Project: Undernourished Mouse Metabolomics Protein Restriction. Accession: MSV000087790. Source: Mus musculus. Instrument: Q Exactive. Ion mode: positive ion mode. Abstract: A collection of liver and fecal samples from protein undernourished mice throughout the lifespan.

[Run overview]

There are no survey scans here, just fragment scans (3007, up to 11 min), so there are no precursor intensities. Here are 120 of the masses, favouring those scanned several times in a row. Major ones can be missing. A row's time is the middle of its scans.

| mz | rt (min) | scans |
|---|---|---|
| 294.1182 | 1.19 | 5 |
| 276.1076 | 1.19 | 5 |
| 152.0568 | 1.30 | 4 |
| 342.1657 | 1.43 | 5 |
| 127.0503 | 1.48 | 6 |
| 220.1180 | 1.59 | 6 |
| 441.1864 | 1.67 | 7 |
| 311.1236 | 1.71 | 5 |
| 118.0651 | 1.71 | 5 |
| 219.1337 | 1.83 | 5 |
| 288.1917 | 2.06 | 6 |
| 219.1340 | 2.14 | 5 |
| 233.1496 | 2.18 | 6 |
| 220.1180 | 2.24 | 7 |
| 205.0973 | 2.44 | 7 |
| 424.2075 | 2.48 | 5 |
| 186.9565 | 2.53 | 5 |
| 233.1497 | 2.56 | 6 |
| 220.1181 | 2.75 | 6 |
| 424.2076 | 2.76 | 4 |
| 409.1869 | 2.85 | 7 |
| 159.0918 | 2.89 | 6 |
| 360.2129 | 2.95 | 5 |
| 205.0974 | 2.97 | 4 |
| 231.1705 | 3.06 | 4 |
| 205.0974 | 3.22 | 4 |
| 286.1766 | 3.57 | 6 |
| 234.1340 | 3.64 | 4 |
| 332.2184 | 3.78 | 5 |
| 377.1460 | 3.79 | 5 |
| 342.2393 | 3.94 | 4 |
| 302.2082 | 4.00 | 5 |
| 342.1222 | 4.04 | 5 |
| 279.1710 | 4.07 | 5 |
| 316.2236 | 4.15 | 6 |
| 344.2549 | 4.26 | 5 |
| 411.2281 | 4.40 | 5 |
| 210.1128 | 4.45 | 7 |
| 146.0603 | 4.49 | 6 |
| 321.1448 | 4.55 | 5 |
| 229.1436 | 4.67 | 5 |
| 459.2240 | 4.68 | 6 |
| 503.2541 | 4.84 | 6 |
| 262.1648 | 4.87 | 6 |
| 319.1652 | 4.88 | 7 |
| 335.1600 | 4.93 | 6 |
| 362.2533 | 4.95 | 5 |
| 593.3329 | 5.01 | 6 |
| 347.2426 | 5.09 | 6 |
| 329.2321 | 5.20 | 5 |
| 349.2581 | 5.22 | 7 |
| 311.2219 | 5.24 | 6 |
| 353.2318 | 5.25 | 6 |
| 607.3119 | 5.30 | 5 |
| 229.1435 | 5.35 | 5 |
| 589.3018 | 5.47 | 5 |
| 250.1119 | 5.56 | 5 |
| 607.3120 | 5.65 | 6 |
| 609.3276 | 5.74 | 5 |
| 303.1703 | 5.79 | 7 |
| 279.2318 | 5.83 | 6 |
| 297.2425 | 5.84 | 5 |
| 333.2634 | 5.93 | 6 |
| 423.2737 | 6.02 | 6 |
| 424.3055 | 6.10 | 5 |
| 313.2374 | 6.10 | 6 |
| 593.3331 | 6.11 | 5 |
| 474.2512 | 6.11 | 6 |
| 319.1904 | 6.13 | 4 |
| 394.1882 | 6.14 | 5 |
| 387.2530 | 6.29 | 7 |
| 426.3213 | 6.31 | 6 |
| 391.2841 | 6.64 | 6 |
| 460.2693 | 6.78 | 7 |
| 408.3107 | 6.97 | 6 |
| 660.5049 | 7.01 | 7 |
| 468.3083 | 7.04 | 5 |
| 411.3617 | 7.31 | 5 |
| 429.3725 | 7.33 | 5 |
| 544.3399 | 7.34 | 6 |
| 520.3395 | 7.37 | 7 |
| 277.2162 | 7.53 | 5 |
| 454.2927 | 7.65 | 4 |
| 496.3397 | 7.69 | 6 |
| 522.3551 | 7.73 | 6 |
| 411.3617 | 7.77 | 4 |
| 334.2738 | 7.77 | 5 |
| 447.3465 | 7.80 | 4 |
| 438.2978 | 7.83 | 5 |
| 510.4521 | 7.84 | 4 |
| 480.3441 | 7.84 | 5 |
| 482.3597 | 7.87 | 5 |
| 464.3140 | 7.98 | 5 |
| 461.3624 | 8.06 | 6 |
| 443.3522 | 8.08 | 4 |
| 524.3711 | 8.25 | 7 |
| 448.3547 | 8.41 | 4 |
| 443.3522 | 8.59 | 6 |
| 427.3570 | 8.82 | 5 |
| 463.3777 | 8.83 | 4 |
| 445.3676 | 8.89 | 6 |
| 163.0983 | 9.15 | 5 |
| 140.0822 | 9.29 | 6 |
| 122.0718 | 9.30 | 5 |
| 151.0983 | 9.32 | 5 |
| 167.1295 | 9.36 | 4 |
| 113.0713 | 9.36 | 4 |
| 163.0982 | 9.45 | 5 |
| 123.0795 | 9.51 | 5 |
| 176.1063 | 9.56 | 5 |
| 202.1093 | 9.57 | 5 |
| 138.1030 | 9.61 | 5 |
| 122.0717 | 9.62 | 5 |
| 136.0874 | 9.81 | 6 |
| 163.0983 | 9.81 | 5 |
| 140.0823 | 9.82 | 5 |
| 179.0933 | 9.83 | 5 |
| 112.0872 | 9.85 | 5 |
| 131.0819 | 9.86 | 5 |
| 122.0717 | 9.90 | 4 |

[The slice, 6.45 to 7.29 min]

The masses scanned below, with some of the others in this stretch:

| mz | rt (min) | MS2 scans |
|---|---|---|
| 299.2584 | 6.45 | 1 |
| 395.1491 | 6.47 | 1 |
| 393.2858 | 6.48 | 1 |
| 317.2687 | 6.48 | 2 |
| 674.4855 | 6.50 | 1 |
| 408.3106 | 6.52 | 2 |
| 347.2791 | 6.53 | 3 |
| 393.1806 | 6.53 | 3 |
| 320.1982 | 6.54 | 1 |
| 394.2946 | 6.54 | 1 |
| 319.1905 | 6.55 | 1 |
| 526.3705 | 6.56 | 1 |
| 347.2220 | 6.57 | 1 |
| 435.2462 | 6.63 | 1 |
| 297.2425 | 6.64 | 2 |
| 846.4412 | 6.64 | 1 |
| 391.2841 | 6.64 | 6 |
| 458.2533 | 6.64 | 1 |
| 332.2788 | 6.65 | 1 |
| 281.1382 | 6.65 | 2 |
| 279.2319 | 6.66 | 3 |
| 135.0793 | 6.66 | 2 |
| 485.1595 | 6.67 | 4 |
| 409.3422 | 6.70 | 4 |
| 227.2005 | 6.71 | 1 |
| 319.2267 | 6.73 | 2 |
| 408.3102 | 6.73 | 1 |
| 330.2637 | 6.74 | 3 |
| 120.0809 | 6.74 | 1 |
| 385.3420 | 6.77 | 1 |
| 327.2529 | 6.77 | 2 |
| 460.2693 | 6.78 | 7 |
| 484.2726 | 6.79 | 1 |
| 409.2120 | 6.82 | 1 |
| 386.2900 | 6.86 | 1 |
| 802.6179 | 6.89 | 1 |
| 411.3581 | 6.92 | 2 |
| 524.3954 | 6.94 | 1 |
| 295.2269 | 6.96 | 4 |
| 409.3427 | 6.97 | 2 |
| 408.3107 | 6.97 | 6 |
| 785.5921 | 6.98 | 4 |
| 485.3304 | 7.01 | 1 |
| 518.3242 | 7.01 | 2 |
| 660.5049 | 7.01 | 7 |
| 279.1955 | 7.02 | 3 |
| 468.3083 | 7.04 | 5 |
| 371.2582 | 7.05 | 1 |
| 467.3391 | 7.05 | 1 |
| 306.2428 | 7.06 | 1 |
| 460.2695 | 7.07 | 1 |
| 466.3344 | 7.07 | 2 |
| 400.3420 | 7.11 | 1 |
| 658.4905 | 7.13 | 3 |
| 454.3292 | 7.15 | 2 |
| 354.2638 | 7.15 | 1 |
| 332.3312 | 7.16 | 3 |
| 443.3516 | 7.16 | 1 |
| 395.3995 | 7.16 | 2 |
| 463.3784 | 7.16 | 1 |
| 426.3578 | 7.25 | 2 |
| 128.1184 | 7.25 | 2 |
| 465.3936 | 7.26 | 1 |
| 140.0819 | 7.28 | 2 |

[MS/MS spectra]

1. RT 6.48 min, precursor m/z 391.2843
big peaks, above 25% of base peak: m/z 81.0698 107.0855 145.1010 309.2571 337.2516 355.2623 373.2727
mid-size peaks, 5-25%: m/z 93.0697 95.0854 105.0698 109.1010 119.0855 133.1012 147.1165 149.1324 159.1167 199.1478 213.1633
Ion formula C24H39O4+; adduct and structure open. Confidence 1.00. Likely class: Steroids and steroid derivatives.
Annotated peaks: 81.0698 C6H9+; 93.0697 C7H9+; 95.0854 C7H11+; 105.0698 C8H9+; 107.0855 C8H11+; 109.1010 C8H13+; 119.0855 C9H11+; 133.1012 C10H13+; 145.1010 C11H13+; 147.1165 C11H15+; 149.1324 C11H17+; 159.1167 C12H15+; 199.1478 C15H19+; 213.1633 C16H21+; 309.2571 C23H33+; 337.2516 C24H33O+ loss of 3 H2O; 355.2623 C24H35O2+ loss of 2 H2O; 373.2727 C24H37O3+ loss of H2O

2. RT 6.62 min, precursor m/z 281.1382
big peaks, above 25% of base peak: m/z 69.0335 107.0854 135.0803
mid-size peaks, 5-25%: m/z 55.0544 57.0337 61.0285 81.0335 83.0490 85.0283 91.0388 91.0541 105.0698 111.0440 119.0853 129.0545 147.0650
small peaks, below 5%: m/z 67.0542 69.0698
Ion formula C15H21O5+; adduct and structure open. Confidence 1.00.
Annotated peaks: 55.0544 C4H7+; 57.0337 C3H5O+; 61.0285 C2H5O2+; 67.0542 C5H7+; 69.0335 C4H5O+; 81.0335 C5H5O+; 83.0490 C5H7O+; 85.0283 C4H5O2+; 91.0388 C3H7O3+; 91.0541 C7H7+; 105.0698 C8H9+; 107.0854 C8H11+; 111.0440 C6H7O2+; 119.0853 C9H11+; 129.0545 C6H9O3+; 135.0803 C9H11O+; 147.0650 C6H11O4+
Chance of each structure for C15H22O6 [M+H-H2O]+: Cc1ccc(C2OC(CO)C(O)C(C(O)CO)O2)cc1C: 27%; Cc1ccc(C2OCC(O)C(C(O)C(O)CO)O2)cc1C: 9%; Cc1ccc(C2OCC(O)C(C(O)C(O)CO)O2)c(C)c1: 7%; not listed: 57%

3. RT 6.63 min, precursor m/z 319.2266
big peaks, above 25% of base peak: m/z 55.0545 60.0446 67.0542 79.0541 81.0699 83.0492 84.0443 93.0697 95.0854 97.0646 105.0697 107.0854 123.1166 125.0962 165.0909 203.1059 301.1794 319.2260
Ion formula C20H31O3+; adduct and structure open. Confidence 1.00.
Annotated peaks: 55.0545 C4H7+; 67.0542 C5H7+; 79.0541 C6H7+; 81.0699 C6H9+; 83.0492 C5H7O+; 93.0697 C7H9+; 95.0854 C7H11+; 97.0646 C6H9O+; 105.0697 C8H9+; 107.0854 C8H11+; 123.1166 C9H15+; 125.0962 C8H13O+; 165.0909 C10H13O2+; 203.1059 C13H15O2+; 319.2260 precursor

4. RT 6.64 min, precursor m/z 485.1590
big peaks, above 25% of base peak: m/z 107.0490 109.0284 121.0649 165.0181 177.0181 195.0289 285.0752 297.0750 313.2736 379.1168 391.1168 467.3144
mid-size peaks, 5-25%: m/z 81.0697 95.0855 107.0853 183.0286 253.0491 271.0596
C29H25O7+; most likely C29H24O7 as [M+H]+. No structure assigned. Confidence 0.99.
Annotated peaks: 81.0697 C6H9+; 95.0855 C7H11+; 107.0490 C7H7O+; 107.0853 C8H11+; 109.0284 C6H5O2+; 121.0649 C8H9O+; 165.0181 C8H5O4+; 177.0181 C9H5O4+; 183.0286 C8H7O5+; 195.0289 C9H7O5+; 253.0491 C15H9O4+; 271.0596 C15H11O5+; 285.0752 C16H13O5+; 297.0750 C17H13O5+; 379.1168 C22H19O6+; 391.1168 C23H19O6+ loss of C6H6O

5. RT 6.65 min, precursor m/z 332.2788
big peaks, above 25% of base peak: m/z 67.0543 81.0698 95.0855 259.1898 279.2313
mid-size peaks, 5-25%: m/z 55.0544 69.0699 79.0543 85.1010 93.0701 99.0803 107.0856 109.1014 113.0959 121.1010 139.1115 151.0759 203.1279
C18H38NO4+; most likely C18H34O4 as [M+NH4]+. No structure assigned. Confidence 0.97.
Annotated peaks: 55.0544 C4H7+; 67.0543 C5H7+; 69.0699 C5H9+; 79.0543 C6H7+; 81.0698 C6H9+; 85.1010 C6H13+; 93.0701 C7H9+; 95.0855 C7H11+; 99.0803 C6H11O+; 107.0856 C8H11+; 109.1014 C8H13+; 113.0959 C7H13O+; 121.1010 C9H13+; 139.1115 C9H15O+; 151.0759 C9H11O2+; 203.1279 C10H19O4+; 259.1898 C14H27O4+ loss of C4H11N; 279.2313 C18H31O2+ loss of 2 H2O + NH3

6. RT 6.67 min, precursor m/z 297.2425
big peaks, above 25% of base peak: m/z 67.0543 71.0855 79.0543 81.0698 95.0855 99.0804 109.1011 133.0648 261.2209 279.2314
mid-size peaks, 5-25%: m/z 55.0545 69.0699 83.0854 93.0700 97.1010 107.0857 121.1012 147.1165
Elutes with scan 5, and the two masses fit one molecule, C18H34O4, as [M+NH4]+ there and [M+H-H2O]+ here. The ion is then C18H33O3+.
Annotated peaks: 55.0545 C4H7+; 67.0543 C5H7+; 69.0699 C5H9+; 71.0855 C5H11+; 79.0543 C6H7+; 81.0698 C6H9+; 83.0854 C6H11+; 93.0700 C7H9+; 95.0855 C7H11+; 97.1010 C7H13+; 99.0804 C6H11O+; 107.0857 C8H11+; 109.1011 C8H13+; 121.1012 C9H13+; 133.0648 C9H9O+; 147.1165 C11H15+; 261.2209 C18H29O+ loss of 2 H2O; 279.2314 C18H31O2+ loss of H2O

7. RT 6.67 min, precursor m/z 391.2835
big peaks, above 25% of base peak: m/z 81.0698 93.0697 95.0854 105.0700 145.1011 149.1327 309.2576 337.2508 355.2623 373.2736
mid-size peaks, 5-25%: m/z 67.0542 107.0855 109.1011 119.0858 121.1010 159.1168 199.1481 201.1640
Ion formula C24H39O4+; adduct and structure open. Confidence 1.00.
Annotated peaks: 67.0542 C5H7+; 81.0698 C6H9+; 93.0697 C7H9+; 95.0854 C7H11+; 105.0700 C8H9+; 107.0855 C8H11+; 109.1011 C8H13+; 119.0858 C9H11+; 121.1010 C9H13+; 145.1011 C11H13+; 149.1327 C11H17+; 159.1168 C12H15+; 199.1481 C15H19+; 201.1640 C15H21+; 309.2576 C23H33+; 355.2623 C24H35O2+ loss of 2 H2O; 373.2736 C24H37O3+ loss of H2O

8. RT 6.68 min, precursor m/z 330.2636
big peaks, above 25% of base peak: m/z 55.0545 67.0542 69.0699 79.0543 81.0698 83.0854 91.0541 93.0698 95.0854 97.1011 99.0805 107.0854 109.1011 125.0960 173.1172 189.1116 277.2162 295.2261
Ion formula C18H36NO4+; adduct and structure open. Confidence 1.00.
Annotated peaks: 55.0545 C4H7+; 67.0542 C5H7+; 69.0699 C5H9+; 79.0543 C6H7+; 81.0698 C6H9+; 83.0854 C6H11+; 91.0541 C7H7+; 93.0698 C7H9+; 95.0854 C7H11+; 97.1011 C7H13+; 99.0805 C6H11O+; 107.0854 C8H11+; 109.1011 C8H13+; 125.0960 C8H13O+; 173.1172 C9H17O3+; 189.1116 C9H17O4+; 277.2162 C18H29O2+ loss of 2 H2O + NH3; 295.2261 C18H31O3+ loss of H2O + NH3

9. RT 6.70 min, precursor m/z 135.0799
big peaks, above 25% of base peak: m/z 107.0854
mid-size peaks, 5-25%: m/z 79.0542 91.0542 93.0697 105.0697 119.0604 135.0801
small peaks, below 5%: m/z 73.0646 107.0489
Ion formula C9H11O+; adduct and structure open. Confidence 1.00.
Annotated peaks: 79.0542 C6H7+ loss of C3H4O; 91.0542 C7H7+ loss of C2H4O; 93.0697 C7H9+ loss of C2H2O; 105.0697 C8H9+ loss of CH2O; 107.0489 C7H7O+ loss of C2H4; 107.0854 C8H11+ loss of CO; 135.0801 precursor

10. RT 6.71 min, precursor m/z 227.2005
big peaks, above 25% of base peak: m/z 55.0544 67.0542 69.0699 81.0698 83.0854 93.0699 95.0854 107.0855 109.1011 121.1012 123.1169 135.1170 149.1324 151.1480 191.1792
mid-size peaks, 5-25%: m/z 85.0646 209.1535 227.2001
C14H27O2+; most likely C14H26O2 as [M+H]+. No structure assigned. Confidence 0.94.
Annotated peaks: 55.0544 C4H7+; 67.0542 C5H7+; 69.0699 C5H9+; 81.0698 C6H9+; 83.0854 C6H11+; 85.0646 C5H9O+; 93.0699 C7H9+; 95.0854 C7H11+; 107.0855 C8H11+; 109.1011 C8H13+; 121.1012 C9H13+; 123.1169 C9H15+; 149.1324 C11H17+; 151.1480 C11H19+ loss of C3H8O2; 191.1792 C14H23+ loss of 2 H2O; 227.2001 precursor

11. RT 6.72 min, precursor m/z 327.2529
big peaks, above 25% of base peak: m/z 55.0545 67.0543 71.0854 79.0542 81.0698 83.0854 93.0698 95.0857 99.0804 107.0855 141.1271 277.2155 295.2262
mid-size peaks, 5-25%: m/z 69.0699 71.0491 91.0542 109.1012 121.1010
C19H35O4+; most likely C19H34O4 as [M+H]+. No structure assigned. Confidence 0.99. Likely class: Fatty Acyls.
Annotated peaks: 55.0545 C4H7+; 67.0543 C5H7+; 69.0699 C5H9+; 71.0491 C4H7O+; 71.0854 C5H11+; 79.0542 C6H7+; 81.0698 C6H9+; 83.0854 C6H11+; 91.0542 C7H7+; 93.0698 C7H9+; 95.0857 C7H11+; 99.0804 C6H11O+; 107.0855 C8H11+; 109.1012 C8H13+; 121.1010 C9H13+; 141.1271 C9H17O+; 277.2155 C18H29O2+; 295.2262 C18H31O3+ loss of CH4O
Chance of each structure for C19H34O4 [M+H]+: CCCCCC(=O)CCCC(=O)CCCCCCCC(=O)OC (in silico): 12%; not listed: 88%

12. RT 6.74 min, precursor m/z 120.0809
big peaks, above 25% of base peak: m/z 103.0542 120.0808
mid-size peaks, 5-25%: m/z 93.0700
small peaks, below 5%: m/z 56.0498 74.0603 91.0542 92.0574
Ion formula C8H10N+; adduct and structure open. May be an in-source fragment. Confidence 1.00.
Annotated peaks: 91.0542 C7H7+ loss of CH3N; 93.0700 C7H9+ loss of HCN; 103.0542 C8H7+ loss of NH3; 120.0808 precursor

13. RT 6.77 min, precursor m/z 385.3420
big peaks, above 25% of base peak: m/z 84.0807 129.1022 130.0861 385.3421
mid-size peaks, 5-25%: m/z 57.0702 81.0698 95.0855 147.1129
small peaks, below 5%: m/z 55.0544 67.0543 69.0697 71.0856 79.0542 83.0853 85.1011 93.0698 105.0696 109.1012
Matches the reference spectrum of Lys-C16:0. Formula C22H44N2O3, ion [M+H]+, structure CCCCCCCCCCCCCCCC(=O)NC(CCCCN)C(=O)O. Ambiguous: CCCCCCCCCCCCCCCC(=O)NCCCCC(N)C(=O)O fits too.
Annotated peaks: 57.0702 C4H9+; 67.0543 C5H7+; 69.0697 C5H9+; 71.0856 C5H11+; 81.0698 C6H9+; 83.0853 C6H11+; 84.0807 C5H10N+; 85.1011 C6H13+; 95.0855 C7H11+; 109.1012 C8H13+; 129.1022 C6H13N2O+; 130.0861 C6H12NO2+; 147.1129 C6H15N2O2+; 385.3421 precursor

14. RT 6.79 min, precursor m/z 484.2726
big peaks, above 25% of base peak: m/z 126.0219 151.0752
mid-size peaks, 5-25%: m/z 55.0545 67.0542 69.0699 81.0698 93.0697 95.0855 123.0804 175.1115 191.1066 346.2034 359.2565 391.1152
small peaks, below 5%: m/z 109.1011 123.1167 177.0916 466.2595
Ion formula C25H42NO6S+; adduct and structure open. Confidence 1.00.
Annotated peaks: 55.0545 C4H7+; 67.0542 C5H7+; 69.0699 C5H9+; 81.0698 C6H9+; 93.0697 C7H9+; 95.0855 C7H11+; 109.1011 C8H13+; 123.0804 C8H11O+; 123.1167 C9H15+; 126.0219 C2H8NO3S+; 151.0752 C9H11O2+; 175.1115 C12H15O+; 177.0916 C11H13O2+; 191.1066 C12H15O2+; 346.2034 C17H32NO4S+; 359.2565 C23H35O3+

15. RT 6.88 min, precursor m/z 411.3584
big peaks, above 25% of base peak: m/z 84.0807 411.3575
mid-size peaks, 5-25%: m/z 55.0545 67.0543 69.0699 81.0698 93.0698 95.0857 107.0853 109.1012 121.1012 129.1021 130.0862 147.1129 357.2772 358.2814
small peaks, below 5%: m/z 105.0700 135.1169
C24H47N2O3+; most likely C24H46N2O3 as [M+H]+. No structure assigned. Confidence 0.93. Likely class: Carboxylic acids and derivatives.
Annotated peaks: 55.0545 C4H7+; 67.0543 C5H7+; 69.0699 C5H9+; 81.0698 C6H9+; 84.0807 C5H10N+; 93.0698 C7H9+; 95.0857 C7H11+; 105.0700 C8H9+; 107.0853 C8H11+; 109.1012 C8H13+; 121.1012 C9H13+; 129.1021 C6H13N2O+; 130.0862 C6H12NO2+; 135.1169 C10H15+; 147.1129 C6H15N2O2+; 411.3575 precursor

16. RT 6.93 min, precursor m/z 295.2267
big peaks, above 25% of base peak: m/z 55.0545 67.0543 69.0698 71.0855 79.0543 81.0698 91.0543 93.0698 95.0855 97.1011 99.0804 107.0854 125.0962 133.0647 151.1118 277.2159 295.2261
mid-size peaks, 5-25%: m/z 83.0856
Ion formula C18H31O3+; adduct and structure open. Confidence 1.00.
Annotated peaks: 55.0545 C4H7+; 67.0543 C5H7+; 69.0698 C5H9+; 71.0855 C5H11+; 79.0543 C6H7+; 81.0698 C6H9+; 83.0856 C6H11+; 91.0543 C7H7+; 93.0698 C7H9+; 95.0855 C7H11+; 97.1011 C7H13+; 99.0804 C6H11O+; 107.0854 C8H11+; 125.0962 C8H13O+; 133.0647 C9H9O+; 151.1118 C10H15O+; 277.2159 C18H29O2+ loss of H2O; 295.2261 precursor

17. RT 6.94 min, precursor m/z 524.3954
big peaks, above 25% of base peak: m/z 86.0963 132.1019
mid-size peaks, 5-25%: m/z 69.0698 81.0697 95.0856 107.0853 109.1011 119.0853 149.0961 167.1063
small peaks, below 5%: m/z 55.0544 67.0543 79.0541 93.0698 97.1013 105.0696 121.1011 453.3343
The ion is best explained as C30H54NO6+.
Annotated peaks: 67.0543 C5H7+; 69.0698 C5H9+; 81.0697 C6H9+; 86.0963 C5H12N+; 93.0698 C7H9+; 95.0856 C7H11+; 107.0853 C8H11+; 109.1011 C8H13+; 119.0853 C9H11+; 121.1011 C9H13+; 132.1019 C6H14NO2+; 149.0961 C10H13O+; 167.1063 C10H15O2+; 453.3343 C30H45O3+

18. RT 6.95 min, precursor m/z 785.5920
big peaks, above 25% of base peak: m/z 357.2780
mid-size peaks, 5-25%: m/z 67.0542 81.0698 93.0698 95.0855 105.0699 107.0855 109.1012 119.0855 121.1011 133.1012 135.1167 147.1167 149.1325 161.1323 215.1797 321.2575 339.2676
Ion formula C48H81O8+; adduct and structure open. Confidence 1.00. Likely class: Steroids and steroid derivatives.
Annotated peaks: 67.0542 C5H7+; 81.0698 C6H9+; 93.0698 C7H9+; 95.0855 C7H11+; 105.0699 C8H9+; 107.0855 C8H11+; 109.1012 C8H13+; 119.0855 C9H11+; 121.1011 C9H13+; 133.1012 C10H13+; 135.1167 C10H15+; 147.1167 C11H15+; 149.1325 C11H17+; 161.1323 C12H17+; 215.1797 C16H23+; 321.2575 C24H33+; 339.2676 C24H35O+; 357.2780 C24H37O2+

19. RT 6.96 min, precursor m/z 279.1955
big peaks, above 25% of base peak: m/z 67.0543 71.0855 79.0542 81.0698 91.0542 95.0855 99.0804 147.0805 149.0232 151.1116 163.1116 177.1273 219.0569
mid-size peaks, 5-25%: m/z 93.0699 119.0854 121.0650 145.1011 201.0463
Ion formula C17H27O3+; adduct and structure open. Confidence 1.00.
Annotated peaks: 67.0543 C5H7+; 71.0855 C5H11+; 79.0542 C6H7+; 81.0698 C6H9+; 91.0542 C7H7+; 93.0699 C7H9+; 95.0855 C7H11+; 99.0804 C6H11O+; 119.0854 C9H11+; 121.0650 C8H9O+; 145.1011 C11H13+; 147.0805 C10H11O+; 151.1116 C10H15O+; 163.1116 C11H15O+; 177.1273 C12H17O+

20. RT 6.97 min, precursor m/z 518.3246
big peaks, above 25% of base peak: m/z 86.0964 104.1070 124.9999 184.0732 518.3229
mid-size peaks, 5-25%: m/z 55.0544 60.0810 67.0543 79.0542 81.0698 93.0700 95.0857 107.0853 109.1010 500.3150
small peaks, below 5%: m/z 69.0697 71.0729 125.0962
Level 3: LPC 18:3 | C26H48NO7P | [M+H]+.
Annotated peaks: 55.0544 C4H7+; 60.0810 C3H10N+; 67.0543 C5H7+; 69.0697 C5H9+; 79.0542 C6H7+; 81.0698 C6H9+; 86.0964 C5H12N+; 93.0700 C7H9+; 95.0857 C7H11+; 104.1070 C5H14NO+; 107.0853 C8H11+; 109.1010 C8H13+; 124.9999 C2H6O4P+; 184.0732 C5H15NO4P+; 500.3150 C26H47NO6P+ loss of H2O; 518.3229 precursor

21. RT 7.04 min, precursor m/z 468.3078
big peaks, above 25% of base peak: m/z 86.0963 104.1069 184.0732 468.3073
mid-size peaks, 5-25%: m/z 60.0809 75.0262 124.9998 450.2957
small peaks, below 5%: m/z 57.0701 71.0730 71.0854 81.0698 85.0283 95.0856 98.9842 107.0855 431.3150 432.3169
Lipid: LPC 14:0 (C22H46NO7P, [M+H]+).
Annotated peaks: 57.0701 C4H9+; 60.0809 C3H10N+; 81.0698 C6H9+; 86.0963 C5H12N+; 95.0856 C7H11+; 104.1069 C5H14NO+; 124.9998 C2H6O4P+; 184.0732 C5H15NO4P+; 468.3073 precursor

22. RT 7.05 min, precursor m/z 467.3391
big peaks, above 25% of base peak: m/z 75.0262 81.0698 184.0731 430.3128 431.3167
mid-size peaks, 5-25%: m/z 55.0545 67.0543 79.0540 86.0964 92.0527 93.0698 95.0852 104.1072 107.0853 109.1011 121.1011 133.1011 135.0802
Ion formula probably C27H48NO3S+. The selected precursor is its M+1 isotope peak. Confidence 0.75.

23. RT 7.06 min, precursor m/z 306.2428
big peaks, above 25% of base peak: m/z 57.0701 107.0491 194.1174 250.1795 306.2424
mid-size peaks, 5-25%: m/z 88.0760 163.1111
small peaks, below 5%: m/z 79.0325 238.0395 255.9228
Ion formula C19H32NO2+; adduct and structure open. Confidence 1.00. Likely class: Benzene and substituted derivatives.
Annotated peaks: 57.0701 C4H9+; 88.0760 C4H10NO+; 107.0491 C7H7O+; 163.1111 C11H15O+; 194.1174 C11H16NO2+; 250.1795 C15H24NO2+ loss of C4H8; 306.2424 precursor

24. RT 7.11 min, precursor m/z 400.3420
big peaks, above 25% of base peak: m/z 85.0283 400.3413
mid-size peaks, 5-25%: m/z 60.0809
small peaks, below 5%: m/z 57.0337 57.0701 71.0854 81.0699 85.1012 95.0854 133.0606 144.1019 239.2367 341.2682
Ion formula C23H46NO4+; adduct and structure open. Confidence 1.00. Likely class: Fatty Acyls.
Annotated peaks: 60.0809 C3H10N+; 85.0283 C4H5O2+; 400.3413 precursor

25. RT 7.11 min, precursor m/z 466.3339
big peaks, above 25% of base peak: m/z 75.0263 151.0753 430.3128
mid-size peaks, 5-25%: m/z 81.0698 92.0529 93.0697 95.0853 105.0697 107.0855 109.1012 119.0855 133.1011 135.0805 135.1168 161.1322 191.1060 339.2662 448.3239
C27H48NO3S+; most likely C27H47NO3S as [M+H]+. No structure assigned. Confidence 0.83.
Annotated peaks: 75.0263 C3H7S+; 81.0698 C6H9+; 92.0529 C3H10NS+; 93.0697 C7H9+; 95.0853 C7H11+; 105.0697 C8H9+; 107.0855 C8H11+; 109.1012 C8H13+; 119.0855 C9H11+; 133.1011 C10H13+; 135.0805 C9H11O+; 135.1168 C10H15+; 151.0753 C9H11O2+; 161.1322 C12H17+; 191.1060 C12H15O2+; 430.3128 C27H44NOS+ loss of 2 H2O; 448.3239 C27H46NO2S+ loss of H2O
Chance of each structure for C27H47NO3S [M+H]+: CSCCNC(=O)CCC(C)C1CCC2C3CCC4CC(O)CCC4(C)C3CC(O)C12C: 16%; CSCCNC(=O)CCC(C)C1CCC2C3C(O)CC4CC(O)CCC4(C)C3CCC12C: 11%; CSCCNC(=O)CCC(C)C1CCC2C3CC(O)C4CC(O)CCC4(C)C3CCC12C (in silico): 3%; not listed: 70%

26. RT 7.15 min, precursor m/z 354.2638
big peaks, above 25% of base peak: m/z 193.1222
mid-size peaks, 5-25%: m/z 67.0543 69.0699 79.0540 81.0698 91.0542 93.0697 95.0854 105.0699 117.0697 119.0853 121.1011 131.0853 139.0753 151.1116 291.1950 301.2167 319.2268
Ion formula C20H36NO4+; adduct and structure open. Confidence 1.00.
Annotated peaks: 67.0543 C5H7+; 69.0699 C5H9+; 79.0540 C6H7+; 81.0698 C6H9+; 91.0542 C7H7+; 93.0697 C7H9+; 95.0854 C7H11+; 105.0699 C8H9+; 117.0697 C9H9+; 119.0853 C9H11+; 121.1011 C9H13+; 131.0853 C10H11+; 139.0753 C8H11O2+; 151.1116 C10H15O+; 193.1222 C12H17O2+; 291.1950 C18H27O3+; 301.2167 C20H29O2+ loss of 2 H2O + NH3; 319.2268 C20H31O3+ loss of H2O + NH3

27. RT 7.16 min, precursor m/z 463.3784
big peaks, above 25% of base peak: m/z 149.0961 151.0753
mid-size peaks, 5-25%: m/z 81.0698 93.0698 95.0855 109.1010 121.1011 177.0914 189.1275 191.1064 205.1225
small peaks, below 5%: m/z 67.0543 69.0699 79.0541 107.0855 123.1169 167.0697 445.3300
C29H51O4+; most likely C29H50O4 as [M+H]+. No structure assigned. Confidence 0.92. Likely class: Prenol lipids.
Annotated peaks: 67.0543 C5H7+; 69.0699 C5H9+; 81.0698 C6H9+; 93.0698 C7H9+; 95.0855 C7H11+; 109.1010 C8H13+; 121.1011 C9H13+; 149.0961 C10H13O+; 151.0753 C9H11O2+; 177.0914 C11H13O2+; 189.1275 C13H17O+; 191.1064 C12H15O2+; 205.1225 C13H17O2+
Chance of each structure for C29H50O4 [M+H]+: CC1=C(C)C(=O)C(CCC(C)(O)CCCC(C)CCCC(C)CCCC(C)CO)=C(C)C1=O: 6%; Cc1c(C)c2c(c(C)c1O)CCC(C)(CCCC(C)CC(O)CC(C)CCCC(C)(C)O)O2: 4%; Cc1cc(C)c2c(c1C)OC(C)(CCCC(C)CCCC(C)(O)CCC(O)C(C)(C)O)CC2 (in silico): 4%; Cc1c(C)c2c(c(C)c1O)CCC(C)(CCCC(C)CCCC(C)(O)CCCC(C)(C)O)O2: 4%; not listed: 82%

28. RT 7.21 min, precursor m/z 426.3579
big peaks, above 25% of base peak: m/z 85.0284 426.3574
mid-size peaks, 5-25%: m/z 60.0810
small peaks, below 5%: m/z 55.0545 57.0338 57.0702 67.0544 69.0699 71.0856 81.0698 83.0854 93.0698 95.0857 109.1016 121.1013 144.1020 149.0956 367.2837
Ion formula C25H48NO4+; adduct and structure open. Confidence 1.00.
Annotated peaks: 60.0810 C3H10N+; 85.0284 C4H5O2+; 426.3574 precursor

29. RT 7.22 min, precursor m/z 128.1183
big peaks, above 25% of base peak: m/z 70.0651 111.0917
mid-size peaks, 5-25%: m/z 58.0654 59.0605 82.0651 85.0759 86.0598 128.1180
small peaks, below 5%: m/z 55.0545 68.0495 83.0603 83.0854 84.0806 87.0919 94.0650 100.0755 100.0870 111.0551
C6H14N3+; most likely C6H13N3 as [M+H]+. No structure assigned. Confidence 0.91.
Annotated peaks: 55.0545 C4H7+ loss of C2H7N3; 58.0654 C3H8N+ loss of C3H6N2; 59.0605 C2H7N2+ loss of C4H7N; 70.0651 C4H8N+ loss of C2H6N2; 82.0651 C5H8N+ loss of CH6N2; 85.0759 C4H9N2+ loss of C2H5N; 111.0917 C6H11N2+ loss of NH3; 128.1180 precursor
Chance of each structure for C6H13N3 [M+H]+: 2-(2-methyl-4,5-dihydroimidazol-1-yl)ethanamine, CC1=NCCN1CCN: 23%; (2-methyl-1,4,5,6-tetrahydropyrimidin-6-yl)methanamine, CC1=NCCC(CN)N1: 6%; 2,6-dimethyl-1,4,5,6-tetrahydropyrimidin-4-amine, CC1=NC(N)CC(C)N1: 4%; not listed: 67%

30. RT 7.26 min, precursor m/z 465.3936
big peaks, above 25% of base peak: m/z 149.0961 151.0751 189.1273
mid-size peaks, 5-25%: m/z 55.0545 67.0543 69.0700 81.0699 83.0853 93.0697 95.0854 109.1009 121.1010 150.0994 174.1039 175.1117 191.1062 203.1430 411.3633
Ion formula probably C29H53O4+. Confidence 0.77.
Annotated peaks: 55.0545 C4H7+; 67.0543 C5H7+; 69.0700 C5H9+; 81.0699 C6H9+; 83.0853 C6H11+; 93.0697 C7H9+; 95.0854 C7H11+; 109.1009 C8H13+; 121.1010 C9H13+; 149.0961 C10H13O+; 151.0751 C9H11O2+; 175.1117 C12H15O+; 189.1273 C13H17O+; 191.1062 C12H15O2+; 203.1430 C14H19O+; 411.3633 C29H47O+ loss of 3 H2O

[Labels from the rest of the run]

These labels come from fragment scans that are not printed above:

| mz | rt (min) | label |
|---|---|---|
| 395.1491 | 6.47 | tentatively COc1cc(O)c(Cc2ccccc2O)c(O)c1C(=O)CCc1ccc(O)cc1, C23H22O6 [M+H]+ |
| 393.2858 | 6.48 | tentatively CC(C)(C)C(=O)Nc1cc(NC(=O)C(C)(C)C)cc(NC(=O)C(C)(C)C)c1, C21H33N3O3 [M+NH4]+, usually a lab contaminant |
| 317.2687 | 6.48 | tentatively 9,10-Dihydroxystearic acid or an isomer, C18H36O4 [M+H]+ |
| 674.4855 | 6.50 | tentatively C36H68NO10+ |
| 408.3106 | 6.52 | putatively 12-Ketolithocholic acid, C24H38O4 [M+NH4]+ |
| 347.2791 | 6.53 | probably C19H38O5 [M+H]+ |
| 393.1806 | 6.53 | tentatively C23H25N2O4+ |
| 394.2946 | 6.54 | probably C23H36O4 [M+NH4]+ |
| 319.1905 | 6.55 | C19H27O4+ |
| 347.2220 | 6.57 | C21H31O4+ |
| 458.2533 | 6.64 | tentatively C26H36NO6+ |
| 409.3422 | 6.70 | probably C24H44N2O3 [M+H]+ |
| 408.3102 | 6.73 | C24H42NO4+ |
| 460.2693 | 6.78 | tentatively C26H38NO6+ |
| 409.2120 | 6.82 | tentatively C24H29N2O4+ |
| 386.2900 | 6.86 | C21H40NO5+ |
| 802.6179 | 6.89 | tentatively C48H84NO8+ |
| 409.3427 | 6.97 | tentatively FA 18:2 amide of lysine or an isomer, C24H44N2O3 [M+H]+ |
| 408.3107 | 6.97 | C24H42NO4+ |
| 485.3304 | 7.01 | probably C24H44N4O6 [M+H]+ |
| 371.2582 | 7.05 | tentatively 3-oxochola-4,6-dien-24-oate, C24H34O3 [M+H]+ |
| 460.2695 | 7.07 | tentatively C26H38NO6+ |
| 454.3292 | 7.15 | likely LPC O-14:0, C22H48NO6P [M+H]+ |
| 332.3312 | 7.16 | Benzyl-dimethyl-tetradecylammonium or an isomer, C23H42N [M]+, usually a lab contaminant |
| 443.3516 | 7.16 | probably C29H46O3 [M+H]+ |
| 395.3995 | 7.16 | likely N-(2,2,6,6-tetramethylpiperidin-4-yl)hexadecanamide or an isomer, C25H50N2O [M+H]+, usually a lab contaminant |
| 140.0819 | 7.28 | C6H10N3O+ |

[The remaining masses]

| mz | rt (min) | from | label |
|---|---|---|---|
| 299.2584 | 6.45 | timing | probably [M+H-H2O]+ of the molecule that gives 317.2687 (tentatively 9,10-Dihydroxystearic acid or an isomer) |
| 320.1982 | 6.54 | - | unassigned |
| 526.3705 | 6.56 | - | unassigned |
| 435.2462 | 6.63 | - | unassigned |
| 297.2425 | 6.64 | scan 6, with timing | probably [M+H-H2O]+ of the molecule that gives 332.2788 (C18H34O4) |
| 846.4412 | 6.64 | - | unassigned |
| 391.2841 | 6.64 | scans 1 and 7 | C24H39O4+ |
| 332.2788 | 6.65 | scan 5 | probably C18H34O4 [M+NH4]+ |
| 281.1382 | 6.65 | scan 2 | C15H21O5+ |
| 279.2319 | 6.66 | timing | probably [M+H-2H2O]+ of the molecule that gives 332.2788 (C18H34O4) |
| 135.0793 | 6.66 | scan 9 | C9H11O+ |
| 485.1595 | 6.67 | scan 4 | probably C29H24O7 [M+H]+ |
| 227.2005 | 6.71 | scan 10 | probably C14H26O2 [M+H]+ |
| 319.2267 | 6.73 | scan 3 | C20H31O3+ |
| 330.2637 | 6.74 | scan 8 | C18H36NO4+ |
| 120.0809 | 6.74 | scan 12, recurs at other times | C8H10N+ (perhaps background, or a peak's tail) |
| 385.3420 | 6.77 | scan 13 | putatively Lys-C16:0 or an isomer, C22H44N2O3 [M+H]+ |
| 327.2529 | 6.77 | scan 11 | probably C19H34O4 [M+H]+ |
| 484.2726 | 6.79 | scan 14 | C25H42NO6S+ |
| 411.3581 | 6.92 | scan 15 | probably C24H46N2O3 [M+H]+ |
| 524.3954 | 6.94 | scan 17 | C30H54NO6+ |
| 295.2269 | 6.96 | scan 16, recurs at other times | C18H31O3+ (perhaps background, or a peak's tail) |
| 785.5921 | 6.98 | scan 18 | C48H81O8+ |
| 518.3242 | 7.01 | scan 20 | LPC 18:3, C26H48NO7P [M+H]+ |
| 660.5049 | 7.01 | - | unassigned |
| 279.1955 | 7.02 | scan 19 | C17H27O3+ |
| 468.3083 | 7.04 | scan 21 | LPC 14:0, C22H46NO7P [M+H]+ |
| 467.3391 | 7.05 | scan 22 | perhaps an isotope peak of C27H48NO3S+ |
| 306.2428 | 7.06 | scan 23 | C19H32NO2+ |
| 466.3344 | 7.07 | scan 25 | probably C27H47NO3S [M+H]+ |
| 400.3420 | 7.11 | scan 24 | C23H46NO4+ |
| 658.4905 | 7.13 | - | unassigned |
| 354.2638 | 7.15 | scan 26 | C20H36NO4+ |
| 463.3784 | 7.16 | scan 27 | probably C29H50O4 [M+H]+ |
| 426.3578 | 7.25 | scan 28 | C25H48NO4+ |
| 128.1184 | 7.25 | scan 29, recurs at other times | probably C6H13N3 [M+H]+ (perhaps background, or a peak's tail) |
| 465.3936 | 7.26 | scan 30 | tentatively C29H53O4+ |

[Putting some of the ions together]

- At 6.48 min, 2 masses probably come from one molecule, tentatively 9,10-Dihydroxystearic acid or an isomer (C18H36O4): 317.2687 [M+H]+ and 299.2584 [M+H-H2O]+.
- At 6.65 min, 3 masses probably come from one molecule, C18H34O4: 332.2788 [M+NH4]+, 297.2425 [M+H-H2O]+ and 279.2319 [M+H-2H2O]+.